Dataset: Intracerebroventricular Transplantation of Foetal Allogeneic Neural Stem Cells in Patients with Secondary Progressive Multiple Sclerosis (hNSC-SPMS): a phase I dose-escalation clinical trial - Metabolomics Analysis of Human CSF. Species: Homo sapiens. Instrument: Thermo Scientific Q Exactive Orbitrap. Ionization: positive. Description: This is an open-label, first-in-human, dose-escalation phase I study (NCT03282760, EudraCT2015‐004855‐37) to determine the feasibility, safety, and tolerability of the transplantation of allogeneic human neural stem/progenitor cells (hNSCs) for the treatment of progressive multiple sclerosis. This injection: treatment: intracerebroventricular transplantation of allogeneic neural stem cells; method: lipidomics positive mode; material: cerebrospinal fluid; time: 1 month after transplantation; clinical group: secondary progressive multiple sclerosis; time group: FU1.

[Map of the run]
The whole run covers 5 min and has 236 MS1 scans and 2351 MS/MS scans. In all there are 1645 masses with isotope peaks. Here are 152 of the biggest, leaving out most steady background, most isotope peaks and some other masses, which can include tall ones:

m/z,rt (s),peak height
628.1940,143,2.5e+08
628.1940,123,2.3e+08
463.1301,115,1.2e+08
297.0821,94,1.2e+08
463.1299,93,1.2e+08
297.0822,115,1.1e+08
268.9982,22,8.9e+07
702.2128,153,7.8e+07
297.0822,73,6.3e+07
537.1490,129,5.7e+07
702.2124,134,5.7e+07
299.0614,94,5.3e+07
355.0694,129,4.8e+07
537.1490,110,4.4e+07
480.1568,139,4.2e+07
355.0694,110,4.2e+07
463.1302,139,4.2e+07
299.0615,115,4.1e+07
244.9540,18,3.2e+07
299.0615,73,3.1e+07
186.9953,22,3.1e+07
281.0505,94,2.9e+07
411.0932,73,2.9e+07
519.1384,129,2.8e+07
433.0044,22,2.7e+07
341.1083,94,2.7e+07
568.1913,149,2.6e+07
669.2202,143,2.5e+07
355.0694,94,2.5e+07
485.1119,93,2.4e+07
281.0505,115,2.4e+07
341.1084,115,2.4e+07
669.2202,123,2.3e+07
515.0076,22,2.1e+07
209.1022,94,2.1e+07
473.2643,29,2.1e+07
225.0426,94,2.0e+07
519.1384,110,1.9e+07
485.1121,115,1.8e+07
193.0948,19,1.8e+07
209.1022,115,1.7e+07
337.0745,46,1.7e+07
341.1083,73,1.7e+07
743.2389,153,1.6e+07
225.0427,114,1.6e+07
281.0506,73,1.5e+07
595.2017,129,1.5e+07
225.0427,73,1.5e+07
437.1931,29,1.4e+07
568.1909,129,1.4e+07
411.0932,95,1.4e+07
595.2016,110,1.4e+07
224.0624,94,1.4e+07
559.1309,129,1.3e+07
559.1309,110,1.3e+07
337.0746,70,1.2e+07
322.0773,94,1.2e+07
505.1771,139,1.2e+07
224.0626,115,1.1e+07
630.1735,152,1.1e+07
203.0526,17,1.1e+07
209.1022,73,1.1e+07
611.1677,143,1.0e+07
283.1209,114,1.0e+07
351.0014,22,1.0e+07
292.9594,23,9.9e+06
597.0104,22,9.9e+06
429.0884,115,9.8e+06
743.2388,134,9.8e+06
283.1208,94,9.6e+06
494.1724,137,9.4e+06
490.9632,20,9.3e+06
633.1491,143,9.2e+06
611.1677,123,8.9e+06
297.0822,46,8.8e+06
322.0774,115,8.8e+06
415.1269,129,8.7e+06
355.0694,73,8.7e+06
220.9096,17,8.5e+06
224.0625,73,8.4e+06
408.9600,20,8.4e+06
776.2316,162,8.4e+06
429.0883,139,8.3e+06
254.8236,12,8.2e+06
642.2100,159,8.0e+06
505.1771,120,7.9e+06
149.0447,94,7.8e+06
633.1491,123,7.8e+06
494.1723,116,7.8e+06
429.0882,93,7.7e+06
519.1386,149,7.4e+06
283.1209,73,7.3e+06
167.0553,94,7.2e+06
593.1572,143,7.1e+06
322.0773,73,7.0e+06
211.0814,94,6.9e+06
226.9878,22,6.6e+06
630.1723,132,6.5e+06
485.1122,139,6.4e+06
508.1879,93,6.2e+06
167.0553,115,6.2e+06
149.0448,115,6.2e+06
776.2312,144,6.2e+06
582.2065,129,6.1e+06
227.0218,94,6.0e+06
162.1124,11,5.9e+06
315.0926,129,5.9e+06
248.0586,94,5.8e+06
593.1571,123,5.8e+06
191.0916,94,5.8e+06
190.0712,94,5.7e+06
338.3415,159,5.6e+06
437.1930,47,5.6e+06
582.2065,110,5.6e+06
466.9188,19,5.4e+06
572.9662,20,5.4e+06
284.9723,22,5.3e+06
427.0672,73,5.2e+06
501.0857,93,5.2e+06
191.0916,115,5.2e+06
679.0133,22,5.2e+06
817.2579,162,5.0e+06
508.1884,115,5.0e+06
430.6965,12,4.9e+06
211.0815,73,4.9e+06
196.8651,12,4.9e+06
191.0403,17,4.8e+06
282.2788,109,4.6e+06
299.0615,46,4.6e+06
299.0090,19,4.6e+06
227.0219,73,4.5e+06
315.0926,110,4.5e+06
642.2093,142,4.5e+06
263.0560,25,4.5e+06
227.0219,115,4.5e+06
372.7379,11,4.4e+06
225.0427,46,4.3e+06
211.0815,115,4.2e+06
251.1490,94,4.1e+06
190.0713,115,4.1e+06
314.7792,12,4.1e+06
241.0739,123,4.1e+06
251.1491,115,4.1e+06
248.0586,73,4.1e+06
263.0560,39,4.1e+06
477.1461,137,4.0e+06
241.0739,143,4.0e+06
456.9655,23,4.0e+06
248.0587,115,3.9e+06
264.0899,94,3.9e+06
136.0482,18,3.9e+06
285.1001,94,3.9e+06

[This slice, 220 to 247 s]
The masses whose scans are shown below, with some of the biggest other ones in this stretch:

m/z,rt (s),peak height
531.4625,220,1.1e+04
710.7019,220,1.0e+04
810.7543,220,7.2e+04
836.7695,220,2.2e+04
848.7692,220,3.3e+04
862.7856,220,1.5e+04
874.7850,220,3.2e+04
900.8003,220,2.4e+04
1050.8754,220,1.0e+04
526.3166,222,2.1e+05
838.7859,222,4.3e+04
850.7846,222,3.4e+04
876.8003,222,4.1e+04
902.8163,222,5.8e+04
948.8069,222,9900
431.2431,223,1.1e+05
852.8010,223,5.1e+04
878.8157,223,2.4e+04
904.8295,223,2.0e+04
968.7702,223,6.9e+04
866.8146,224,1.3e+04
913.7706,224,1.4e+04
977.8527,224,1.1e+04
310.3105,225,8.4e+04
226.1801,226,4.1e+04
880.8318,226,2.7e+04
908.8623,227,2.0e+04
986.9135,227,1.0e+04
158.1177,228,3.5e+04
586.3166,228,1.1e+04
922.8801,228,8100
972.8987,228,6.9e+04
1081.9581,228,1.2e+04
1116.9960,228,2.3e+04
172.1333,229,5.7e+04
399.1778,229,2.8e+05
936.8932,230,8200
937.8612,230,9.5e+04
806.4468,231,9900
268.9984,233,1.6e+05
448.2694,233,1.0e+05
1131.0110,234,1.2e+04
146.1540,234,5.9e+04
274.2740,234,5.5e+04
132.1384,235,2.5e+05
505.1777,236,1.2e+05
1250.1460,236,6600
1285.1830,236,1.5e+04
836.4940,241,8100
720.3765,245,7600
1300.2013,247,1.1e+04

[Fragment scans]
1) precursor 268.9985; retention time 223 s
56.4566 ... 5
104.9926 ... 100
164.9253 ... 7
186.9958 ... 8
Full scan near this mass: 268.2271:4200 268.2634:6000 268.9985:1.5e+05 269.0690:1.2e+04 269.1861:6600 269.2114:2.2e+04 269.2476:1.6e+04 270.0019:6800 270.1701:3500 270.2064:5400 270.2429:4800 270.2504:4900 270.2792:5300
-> Probably not a sample metabolite as such: salt cluster ion, C6H9O6Na4+. A better scan would help confirm this.

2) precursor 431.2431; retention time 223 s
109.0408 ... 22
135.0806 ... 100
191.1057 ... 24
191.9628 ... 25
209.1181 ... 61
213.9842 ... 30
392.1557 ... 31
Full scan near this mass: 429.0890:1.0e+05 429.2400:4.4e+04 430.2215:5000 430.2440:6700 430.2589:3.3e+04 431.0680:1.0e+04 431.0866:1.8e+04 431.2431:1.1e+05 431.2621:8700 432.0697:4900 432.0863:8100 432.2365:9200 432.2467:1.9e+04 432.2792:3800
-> Best ion formula, uncertain: C25H35O6+. A better scan would help confirm this.
Assigned peaks: 135.0806: C9H11O+ | 209.1181: C12H17O3+

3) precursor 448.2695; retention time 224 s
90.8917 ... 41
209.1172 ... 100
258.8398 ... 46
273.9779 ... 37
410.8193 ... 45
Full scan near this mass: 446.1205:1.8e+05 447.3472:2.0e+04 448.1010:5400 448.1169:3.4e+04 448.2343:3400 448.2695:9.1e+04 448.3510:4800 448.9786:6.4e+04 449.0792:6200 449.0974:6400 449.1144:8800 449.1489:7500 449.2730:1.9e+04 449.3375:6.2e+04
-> Best ion formula, uncertain: C25H38NO6+. Some main peaks are unassigned, so the spectrum may be mixed.

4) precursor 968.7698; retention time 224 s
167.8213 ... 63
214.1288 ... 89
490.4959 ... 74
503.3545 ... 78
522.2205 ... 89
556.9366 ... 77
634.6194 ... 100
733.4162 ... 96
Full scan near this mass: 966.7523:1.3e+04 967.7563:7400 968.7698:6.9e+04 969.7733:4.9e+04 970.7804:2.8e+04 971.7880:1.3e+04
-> Best ion formula, uncertain: C63H102NO6+. A better scan would help confirm this. Some main peaks are unassigned, so the spectrum may be mixed.

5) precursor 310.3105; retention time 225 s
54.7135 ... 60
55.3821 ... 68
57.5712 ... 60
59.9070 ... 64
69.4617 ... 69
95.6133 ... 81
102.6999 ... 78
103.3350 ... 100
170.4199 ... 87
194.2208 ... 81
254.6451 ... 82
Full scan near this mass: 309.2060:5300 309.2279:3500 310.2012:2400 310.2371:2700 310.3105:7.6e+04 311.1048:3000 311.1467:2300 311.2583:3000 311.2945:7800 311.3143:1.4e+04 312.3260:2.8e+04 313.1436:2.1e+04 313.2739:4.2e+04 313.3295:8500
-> Best ion formula, uncertain: C20H40NO+. A better scan would help confirm this. Some main peaks are unassigned, so the spectrum may be mixed.

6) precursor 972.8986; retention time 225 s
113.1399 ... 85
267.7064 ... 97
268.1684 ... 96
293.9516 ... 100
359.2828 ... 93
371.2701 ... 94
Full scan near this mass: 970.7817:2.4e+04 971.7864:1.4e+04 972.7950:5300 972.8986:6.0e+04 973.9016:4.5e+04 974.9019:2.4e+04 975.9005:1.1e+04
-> Best ion formula, uncertain: C62H118NO6+. A better scan would help confirm this.

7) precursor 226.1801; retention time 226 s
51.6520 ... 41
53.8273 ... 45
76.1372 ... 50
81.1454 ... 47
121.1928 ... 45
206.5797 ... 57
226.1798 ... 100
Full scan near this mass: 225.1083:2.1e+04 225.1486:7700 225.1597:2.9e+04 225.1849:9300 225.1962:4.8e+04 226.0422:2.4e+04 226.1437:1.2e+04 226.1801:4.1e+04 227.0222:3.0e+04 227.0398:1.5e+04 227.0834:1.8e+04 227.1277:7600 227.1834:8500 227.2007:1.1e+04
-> Best ion formula, uncertain: C13H24NO2+. A better scan would help confirm this. Some main peaks are unassigned, so the spectrum may be mixed. The spectrum may be mixed.

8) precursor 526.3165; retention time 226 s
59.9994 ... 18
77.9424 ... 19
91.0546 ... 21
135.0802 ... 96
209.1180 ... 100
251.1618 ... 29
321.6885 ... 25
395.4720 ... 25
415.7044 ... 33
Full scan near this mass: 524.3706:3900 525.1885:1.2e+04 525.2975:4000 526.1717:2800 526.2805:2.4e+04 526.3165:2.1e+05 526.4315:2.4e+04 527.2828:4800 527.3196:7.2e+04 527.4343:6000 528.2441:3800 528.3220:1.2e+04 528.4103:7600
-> C31H44NO6+; most likely C31H40O6 as [M+NH4]+. No structure assigned. Class: Benzene and substituted derivatives.
Chance of each structure for C31H40O6 [M+NH4]+: CC(C)OCC(O)COc1ccc(C(C)(C)c2ccc(OCC(O)COCc3ccccc3)cc2)cc1 (in silico) 0.21 | something else 0.79
Assigned peaks: 91.0546: C7H7+ | 135.0802: C9H11O+ | 209.1180: C12H17O3+

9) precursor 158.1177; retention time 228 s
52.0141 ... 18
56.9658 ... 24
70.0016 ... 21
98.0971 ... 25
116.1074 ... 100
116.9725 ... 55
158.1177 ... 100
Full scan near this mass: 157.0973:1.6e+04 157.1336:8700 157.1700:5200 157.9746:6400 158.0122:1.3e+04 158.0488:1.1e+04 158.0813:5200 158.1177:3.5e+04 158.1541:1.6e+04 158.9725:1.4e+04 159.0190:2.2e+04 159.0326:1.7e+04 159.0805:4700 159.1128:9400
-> Best ion formula, uncertain: C8H16NO2+. The spectrum may be mixed.
Chance of each structure for C8H15NO2 [M+H]+: N-(1-hydroxy-3-methylpent-2-en-2-yl)acetamide, CCC(C)=C(CO)NC(C)=O 0.05 | (1-methylpiperidin-4-yl) acetate, CC(=O)OC1CCN(C)CC1 0.03 | CCC(COC(C)=O)N1CC1 (in silico) 0.03 | something else 0.89
Assigned peaks: 98.0971: C6H12N+ | 116.1074: C6H14NO+ | 158.1177: C8H16NO2+ (precursor)

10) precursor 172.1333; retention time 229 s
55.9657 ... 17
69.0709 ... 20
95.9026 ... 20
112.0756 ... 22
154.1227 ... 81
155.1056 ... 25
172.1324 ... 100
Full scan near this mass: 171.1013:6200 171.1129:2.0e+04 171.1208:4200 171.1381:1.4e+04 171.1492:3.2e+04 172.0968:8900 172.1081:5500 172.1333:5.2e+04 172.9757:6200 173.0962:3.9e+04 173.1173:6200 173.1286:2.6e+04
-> C9H18NO2+; most likely C9H17NO2 as [M+H]+. No structure assigned.
Assigned peaks: 69.0709: C5H9+ | 112.0756: C6H10NO+ | 154.1227: C9H16NO+ | 172.1324: C9H18NO2+ (precursor)

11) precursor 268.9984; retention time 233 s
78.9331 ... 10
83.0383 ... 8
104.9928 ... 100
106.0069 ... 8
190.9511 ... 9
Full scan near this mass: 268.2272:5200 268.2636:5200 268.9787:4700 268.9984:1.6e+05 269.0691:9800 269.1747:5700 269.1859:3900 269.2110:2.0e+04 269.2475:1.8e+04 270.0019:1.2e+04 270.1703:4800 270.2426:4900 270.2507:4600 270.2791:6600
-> Probably not a sample metabolite as such: salt cluster ion, C6H9O6Na4+. A better scan would help confirm this.

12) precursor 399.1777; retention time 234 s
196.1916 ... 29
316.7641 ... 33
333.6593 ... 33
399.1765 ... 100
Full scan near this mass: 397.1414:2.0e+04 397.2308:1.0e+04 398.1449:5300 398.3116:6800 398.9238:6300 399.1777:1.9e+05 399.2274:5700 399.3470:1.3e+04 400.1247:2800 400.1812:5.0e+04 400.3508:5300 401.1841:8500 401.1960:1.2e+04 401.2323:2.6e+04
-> Ion formula C21H28NaO6+; adduct and structure open. Another ion of the same compound would help confirm this.

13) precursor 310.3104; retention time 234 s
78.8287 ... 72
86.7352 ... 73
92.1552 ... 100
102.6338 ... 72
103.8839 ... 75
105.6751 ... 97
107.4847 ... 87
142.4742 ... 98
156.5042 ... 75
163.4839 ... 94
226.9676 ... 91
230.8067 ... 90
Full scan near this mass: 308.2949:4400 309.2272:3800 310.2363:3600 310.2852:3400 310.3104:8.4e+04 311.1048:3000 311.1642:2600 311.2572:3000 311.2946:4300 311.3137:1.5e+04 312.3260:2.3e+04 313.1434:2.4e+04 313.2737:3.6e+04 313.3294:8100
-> Best ion formula, uncertain: C20H40NO+. Some main peaks are unassigned, so the spectrum may be mixed.

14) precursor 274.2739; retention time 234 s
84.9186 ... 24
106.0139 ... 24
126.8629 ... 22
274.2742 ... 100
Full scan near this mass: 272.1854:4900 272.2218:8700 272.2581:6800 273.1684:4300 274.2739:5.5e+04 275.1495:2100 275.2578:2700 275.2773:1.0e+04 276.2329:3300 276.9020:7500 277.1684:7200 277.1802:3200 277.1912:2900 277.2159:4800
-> Best ion formula, uncertain: C16H36NO2+.

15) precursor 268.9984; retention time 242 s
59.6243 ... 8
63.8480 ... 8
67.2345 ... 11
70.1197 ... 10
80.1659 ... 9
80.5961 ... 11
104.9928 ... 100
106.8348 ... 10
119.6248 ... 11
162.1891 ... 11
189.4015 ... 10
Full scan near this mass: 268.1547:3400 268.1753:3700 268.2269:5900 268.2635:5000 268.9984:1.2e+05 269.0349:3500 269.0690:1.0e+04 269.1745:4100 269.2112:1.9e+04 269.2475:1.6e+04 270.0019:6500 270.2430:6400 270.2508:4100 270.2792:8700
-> Probably not a sample metabolite as such: salt cluster ion, C6H9O6Na4+. A better scan would help confirm this.

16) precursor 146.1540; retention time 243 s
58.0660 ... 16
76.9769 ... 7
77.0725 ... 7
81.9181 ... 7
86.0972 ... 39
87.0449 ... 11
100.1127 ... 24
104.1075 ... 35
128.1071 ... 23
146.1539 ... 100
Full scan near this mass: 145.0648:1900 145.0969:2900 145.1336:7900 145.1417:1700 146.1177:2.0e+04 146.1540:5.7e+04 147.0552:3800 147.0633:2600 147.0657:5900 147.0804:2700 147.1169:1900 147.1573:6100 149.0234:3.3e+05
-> C8H20NO+; most likely C8H19NO as [M+H]+. No structure assigned. Class: Organonitrogen compounds.
Chance of each structure for C8H19NO [M+H]+: N-ethyl-N-propylpropan-1-amine oxide, CCC[N+]([O-])(CC)CCC 0.31 | CCCC[N+](C)([O-])CCC (in silico) 0.06 | something else 0.63
Assigned peaks: 58.0660: C3H8N+ | 86.0972: C5H12N+ | 100.1127: C6H14N+ | 104.1075: C5H14NO+ | 146.1539: C8H20NO+ (precursor)

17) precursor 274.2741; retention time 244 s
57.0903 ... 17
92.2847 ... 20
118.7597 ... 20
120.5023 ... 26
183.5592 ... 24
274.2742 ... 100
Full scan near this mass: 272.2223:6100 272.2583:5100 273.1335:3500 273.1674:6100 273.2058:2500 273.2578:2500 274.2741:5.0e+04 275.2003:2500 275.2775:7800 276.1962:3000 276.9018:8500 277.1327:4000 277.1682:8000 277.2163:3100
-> Best ion formula, uncertain: C16H36NO2+. A better scan would help confirm this. Some main peaks are unassigned, so the spectrum may be mixed.

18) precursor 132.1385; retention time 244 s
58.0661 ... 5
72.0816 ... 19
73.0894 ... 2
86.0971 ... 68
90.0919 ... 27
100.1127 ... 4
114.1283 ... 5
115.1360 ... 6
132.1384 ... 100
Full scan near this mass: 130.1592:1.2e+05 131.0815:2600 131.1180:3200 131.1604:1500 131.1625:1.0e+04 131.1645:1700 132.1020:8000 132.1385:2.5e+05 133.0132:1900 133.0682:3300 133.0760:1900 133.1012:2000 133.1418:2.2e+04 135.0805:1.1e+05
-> Ion formula C7H18NO+; adduct and structure open. Class: Organonitrogen compounds.
Assigned peaks: 58.0661: C3H8N+ | 72.0816: C4H10N+ | 86.0971: C5H12N+ | 90.0919: C4H12NO+ | 100.1127: C6H14N+ | 114.1283: C7H16N+ | 132.1384: C7H18NO+ (precursor)

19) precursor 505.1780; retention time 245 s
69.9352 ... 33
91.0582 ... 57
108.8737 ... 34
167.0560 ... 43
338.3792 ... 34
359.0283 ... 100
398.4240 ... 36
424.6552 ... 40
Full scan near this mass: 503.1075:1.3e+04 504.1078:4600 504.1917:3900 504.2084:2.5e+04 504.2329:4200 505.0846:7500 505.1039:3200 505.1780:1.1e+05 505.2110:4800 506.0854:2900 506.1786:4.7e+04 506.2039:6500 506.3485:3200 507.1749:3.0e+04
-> Likely siloxane background ion. A better scan would help confirm this.

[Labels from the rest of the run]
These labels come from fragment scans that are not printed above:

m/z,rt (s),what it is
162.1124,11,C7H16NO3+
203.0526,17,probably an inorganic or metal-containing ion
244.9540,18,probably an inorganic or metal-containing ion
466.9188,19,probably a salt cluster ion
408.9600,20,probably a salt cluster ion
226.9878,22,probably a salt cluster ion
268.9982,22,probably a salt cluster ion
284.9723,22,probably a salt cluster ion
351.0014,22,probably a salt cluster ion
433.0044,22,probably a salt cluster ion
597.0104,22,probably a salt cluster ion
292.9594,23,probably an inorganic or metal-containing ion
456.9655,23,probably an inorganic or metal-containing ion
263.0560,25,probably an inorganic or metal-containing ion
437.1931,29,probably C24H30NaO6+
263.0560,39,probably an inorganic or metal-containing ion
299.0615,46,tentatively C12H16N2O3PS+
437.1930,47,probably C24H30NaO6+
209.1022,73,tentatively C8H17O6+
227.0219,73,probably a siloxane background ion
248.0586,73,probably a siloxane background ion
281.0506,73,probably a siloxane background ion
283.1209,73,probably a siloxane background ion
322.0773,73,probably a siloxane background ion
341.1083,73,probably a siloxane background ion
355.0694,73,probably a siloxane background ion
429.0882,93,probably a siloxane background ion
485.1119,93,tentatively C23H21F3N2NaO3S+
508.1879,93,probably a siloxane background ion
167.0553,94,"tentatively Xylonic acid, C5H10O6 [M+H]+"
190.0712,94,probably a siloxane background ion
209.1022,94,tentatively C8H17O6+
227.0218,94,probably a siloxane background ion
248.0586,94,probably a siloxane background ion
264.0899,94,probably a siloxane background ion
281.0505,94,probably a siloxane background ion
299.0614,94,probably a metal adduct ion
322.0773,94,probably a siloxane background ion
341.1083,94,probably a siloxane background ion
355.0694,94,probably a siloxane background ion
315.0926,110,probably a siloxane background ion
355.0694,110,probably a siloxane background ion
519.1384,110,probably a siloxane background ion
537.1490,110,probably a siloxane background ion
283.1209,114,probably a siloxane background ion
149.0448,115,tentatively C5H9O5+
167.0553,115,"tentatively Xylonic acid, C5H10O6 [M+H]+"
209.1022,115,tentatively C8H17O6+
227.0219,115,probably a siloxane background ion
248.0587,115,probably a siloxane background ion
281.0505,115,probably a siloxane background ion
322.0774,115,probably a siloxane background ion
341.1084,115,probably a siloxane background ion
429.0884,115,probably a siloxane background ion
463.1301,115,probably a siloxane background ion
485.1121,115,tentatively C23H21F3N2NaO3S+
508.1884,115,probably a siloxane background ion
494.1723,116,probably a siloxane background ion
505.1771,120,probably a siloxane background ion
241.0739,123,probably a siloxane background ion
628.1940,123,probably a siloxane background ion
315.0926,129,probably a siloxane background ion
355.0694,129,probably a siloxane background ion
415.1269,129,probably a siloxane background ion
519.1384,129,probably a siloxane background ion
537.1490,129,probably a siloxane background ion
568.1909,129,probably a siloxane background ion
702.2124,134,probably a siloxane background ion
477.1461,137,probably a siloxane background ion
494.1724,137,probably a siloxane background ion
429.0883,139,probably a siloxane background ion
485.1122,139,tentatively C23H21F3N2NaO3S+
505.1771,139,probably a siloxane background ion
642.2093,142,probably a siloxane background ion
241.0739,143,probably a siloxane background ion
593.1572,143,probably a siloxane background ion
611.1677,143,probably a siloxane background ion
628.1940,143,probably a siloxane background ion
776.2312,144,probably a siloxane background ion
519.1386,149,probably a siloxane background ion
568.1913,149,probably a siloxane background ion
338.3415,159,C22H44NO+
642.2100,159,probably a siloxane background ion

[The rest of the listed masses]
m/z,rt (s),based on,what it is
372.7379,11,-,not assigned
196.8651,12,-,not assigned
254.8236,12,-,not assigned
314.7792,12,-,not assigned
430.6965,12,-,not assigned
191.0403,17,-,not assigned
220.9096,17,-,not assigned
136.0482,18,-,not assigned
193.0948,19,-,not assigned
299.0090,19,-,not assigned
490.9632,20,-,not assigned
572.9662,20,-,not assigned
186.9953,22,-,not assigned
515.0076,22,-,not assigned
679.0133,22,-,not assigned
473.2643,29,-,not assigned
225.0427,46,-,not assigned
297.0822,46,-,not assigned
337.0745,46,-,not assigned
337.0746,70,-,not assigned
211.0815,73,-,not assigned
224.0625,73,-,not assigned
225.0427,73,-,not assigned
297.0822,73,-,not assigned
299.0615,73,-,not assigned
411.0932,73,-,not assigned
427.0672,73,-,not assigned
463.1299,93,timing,probably [M+H]+ of the molecule that gives 485.1119 (tentatively C23H21F3N2O3S)
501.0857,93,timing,probably [M+K]+ of the molecule that gives 485.1119 (tentatively C23H21F3N2O3S)
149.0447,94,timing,probably [M+H-H2O]+ of the molecule that gives 167.0553 (tentatively Xylonic acid)
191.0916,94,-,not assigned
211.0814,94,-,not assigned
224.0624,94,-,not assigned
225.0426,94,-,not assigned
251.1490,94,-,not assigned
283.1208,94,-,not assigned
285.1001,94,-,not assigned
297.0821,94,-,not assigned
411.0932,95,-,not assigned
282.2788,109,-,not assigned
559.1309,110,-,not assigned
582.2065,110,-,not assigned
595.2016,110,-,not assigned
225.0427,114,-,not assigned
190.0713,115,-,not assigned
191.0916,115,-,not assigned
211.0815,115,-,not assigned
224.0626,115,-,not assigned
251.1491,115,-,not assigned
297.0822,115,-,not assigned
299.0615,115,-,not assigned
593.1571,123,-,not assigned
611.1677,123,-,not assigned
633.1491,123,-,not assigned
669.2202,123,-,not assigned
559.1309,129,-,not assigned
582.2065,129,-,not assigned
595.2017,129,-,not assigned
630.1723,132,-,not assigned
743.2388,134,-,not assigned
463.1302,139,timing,probably [M+H]+ of the molecule that gives 485.1122 (tentatively C23H21F3N2O3S)
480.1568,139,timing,probably [M+NH4]+ of the molecule that gives 485.1122 (tentatively C23H21F3N2O3S)
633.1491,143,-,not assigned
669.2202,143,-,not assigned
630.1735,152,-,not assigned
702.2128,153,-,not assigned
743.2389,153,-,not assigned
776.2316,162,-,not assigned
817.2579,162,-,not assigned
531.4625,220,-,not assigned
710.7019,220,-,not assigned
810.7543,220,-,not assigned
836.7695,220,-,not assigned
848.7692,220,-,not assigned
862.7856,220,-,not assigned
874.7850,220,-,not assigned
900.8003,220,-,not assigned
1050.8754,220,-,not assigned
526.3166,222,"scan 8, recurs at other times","probably C31H40O6 [M+NH4]+ (perhaps background, or a peak's tail)"
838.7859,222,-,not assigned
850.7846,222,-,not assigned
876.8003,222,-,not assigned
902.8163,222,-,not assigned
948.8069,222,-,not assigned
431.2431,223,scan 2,tentatively C25H35O6+
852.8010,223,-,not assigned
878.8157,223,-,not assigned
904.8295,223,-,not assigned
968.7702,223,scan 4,tentatively C63H102NO6+ (the spectrum may be mixed)
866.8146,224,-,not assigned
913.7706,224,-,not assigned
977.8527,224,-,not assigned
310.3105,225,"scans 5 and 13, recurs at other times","tentatively C20H40NO+ (the spectrum may be mixed) (perhaps background, or a peak's tail)"
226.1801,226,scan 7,tentatively C13H24NO2+ (the spectrum may be mixed)
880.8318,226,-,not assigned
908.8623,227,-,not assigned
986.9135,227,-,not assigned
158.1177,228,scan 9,tentatively C8H16NO2+ (the spectrum may be mixed)
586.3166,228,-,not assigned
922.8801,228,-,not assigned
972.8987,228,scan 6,tentatively C62H118NO6+
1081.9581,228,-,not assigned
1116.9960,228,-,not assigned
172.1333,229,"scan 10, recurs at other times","probably C9H17NO2 [M+H]+ (perhaps background, or a peak's tail)"
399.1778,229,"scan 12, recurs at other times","probably C21H28NaO6+ (perhaps background, or a peak's tail)"
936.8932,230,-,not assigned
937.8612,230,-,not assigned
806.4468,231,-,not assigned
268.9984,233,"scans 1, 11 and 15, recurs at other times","probably a salt cluster ion (perhaps background, or a peak's tail)"
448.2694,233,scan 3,tentatively C25H38NO6+ (the spectrum may be mixed)
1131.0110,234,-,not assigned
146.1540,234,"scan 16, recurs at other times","probably C8H19NO [M+H]+ (perhaps background, or a peak's tail)"
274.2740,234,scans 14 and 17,tentatively C16H36NO2+
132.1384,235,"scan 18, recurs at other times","C7H18NO+ (perhaps background, or a peak's tail)"
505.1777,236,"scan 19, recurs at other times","probably a siloxane background ion (perhaps background, or a peak's tail)"
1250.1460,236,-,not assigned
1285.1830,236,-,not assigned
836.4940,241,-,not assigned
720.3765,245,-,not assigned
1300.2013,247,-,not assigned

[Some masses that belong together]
- At 93 s, 3 masses probably come from one molecule, C23H21F3N2O3S: 485.1119 [M+Na]+, 463.1299 [M+H]+ and 501.0857 [M+K]+.
- At 94 s, 2 masses probably come from one molecule, tentatively Xylonic acid (C5H10O6): 167.0553 [M+H]+ and 149.0447 [M+H-H2O]+.
- At 139 s, 3 masses probably come from one molecule, C23H21F3N2O3S: 485.1122 [M+Na]+, 463.1302 [M+H]+ and 480.1568 [M+NH4]+.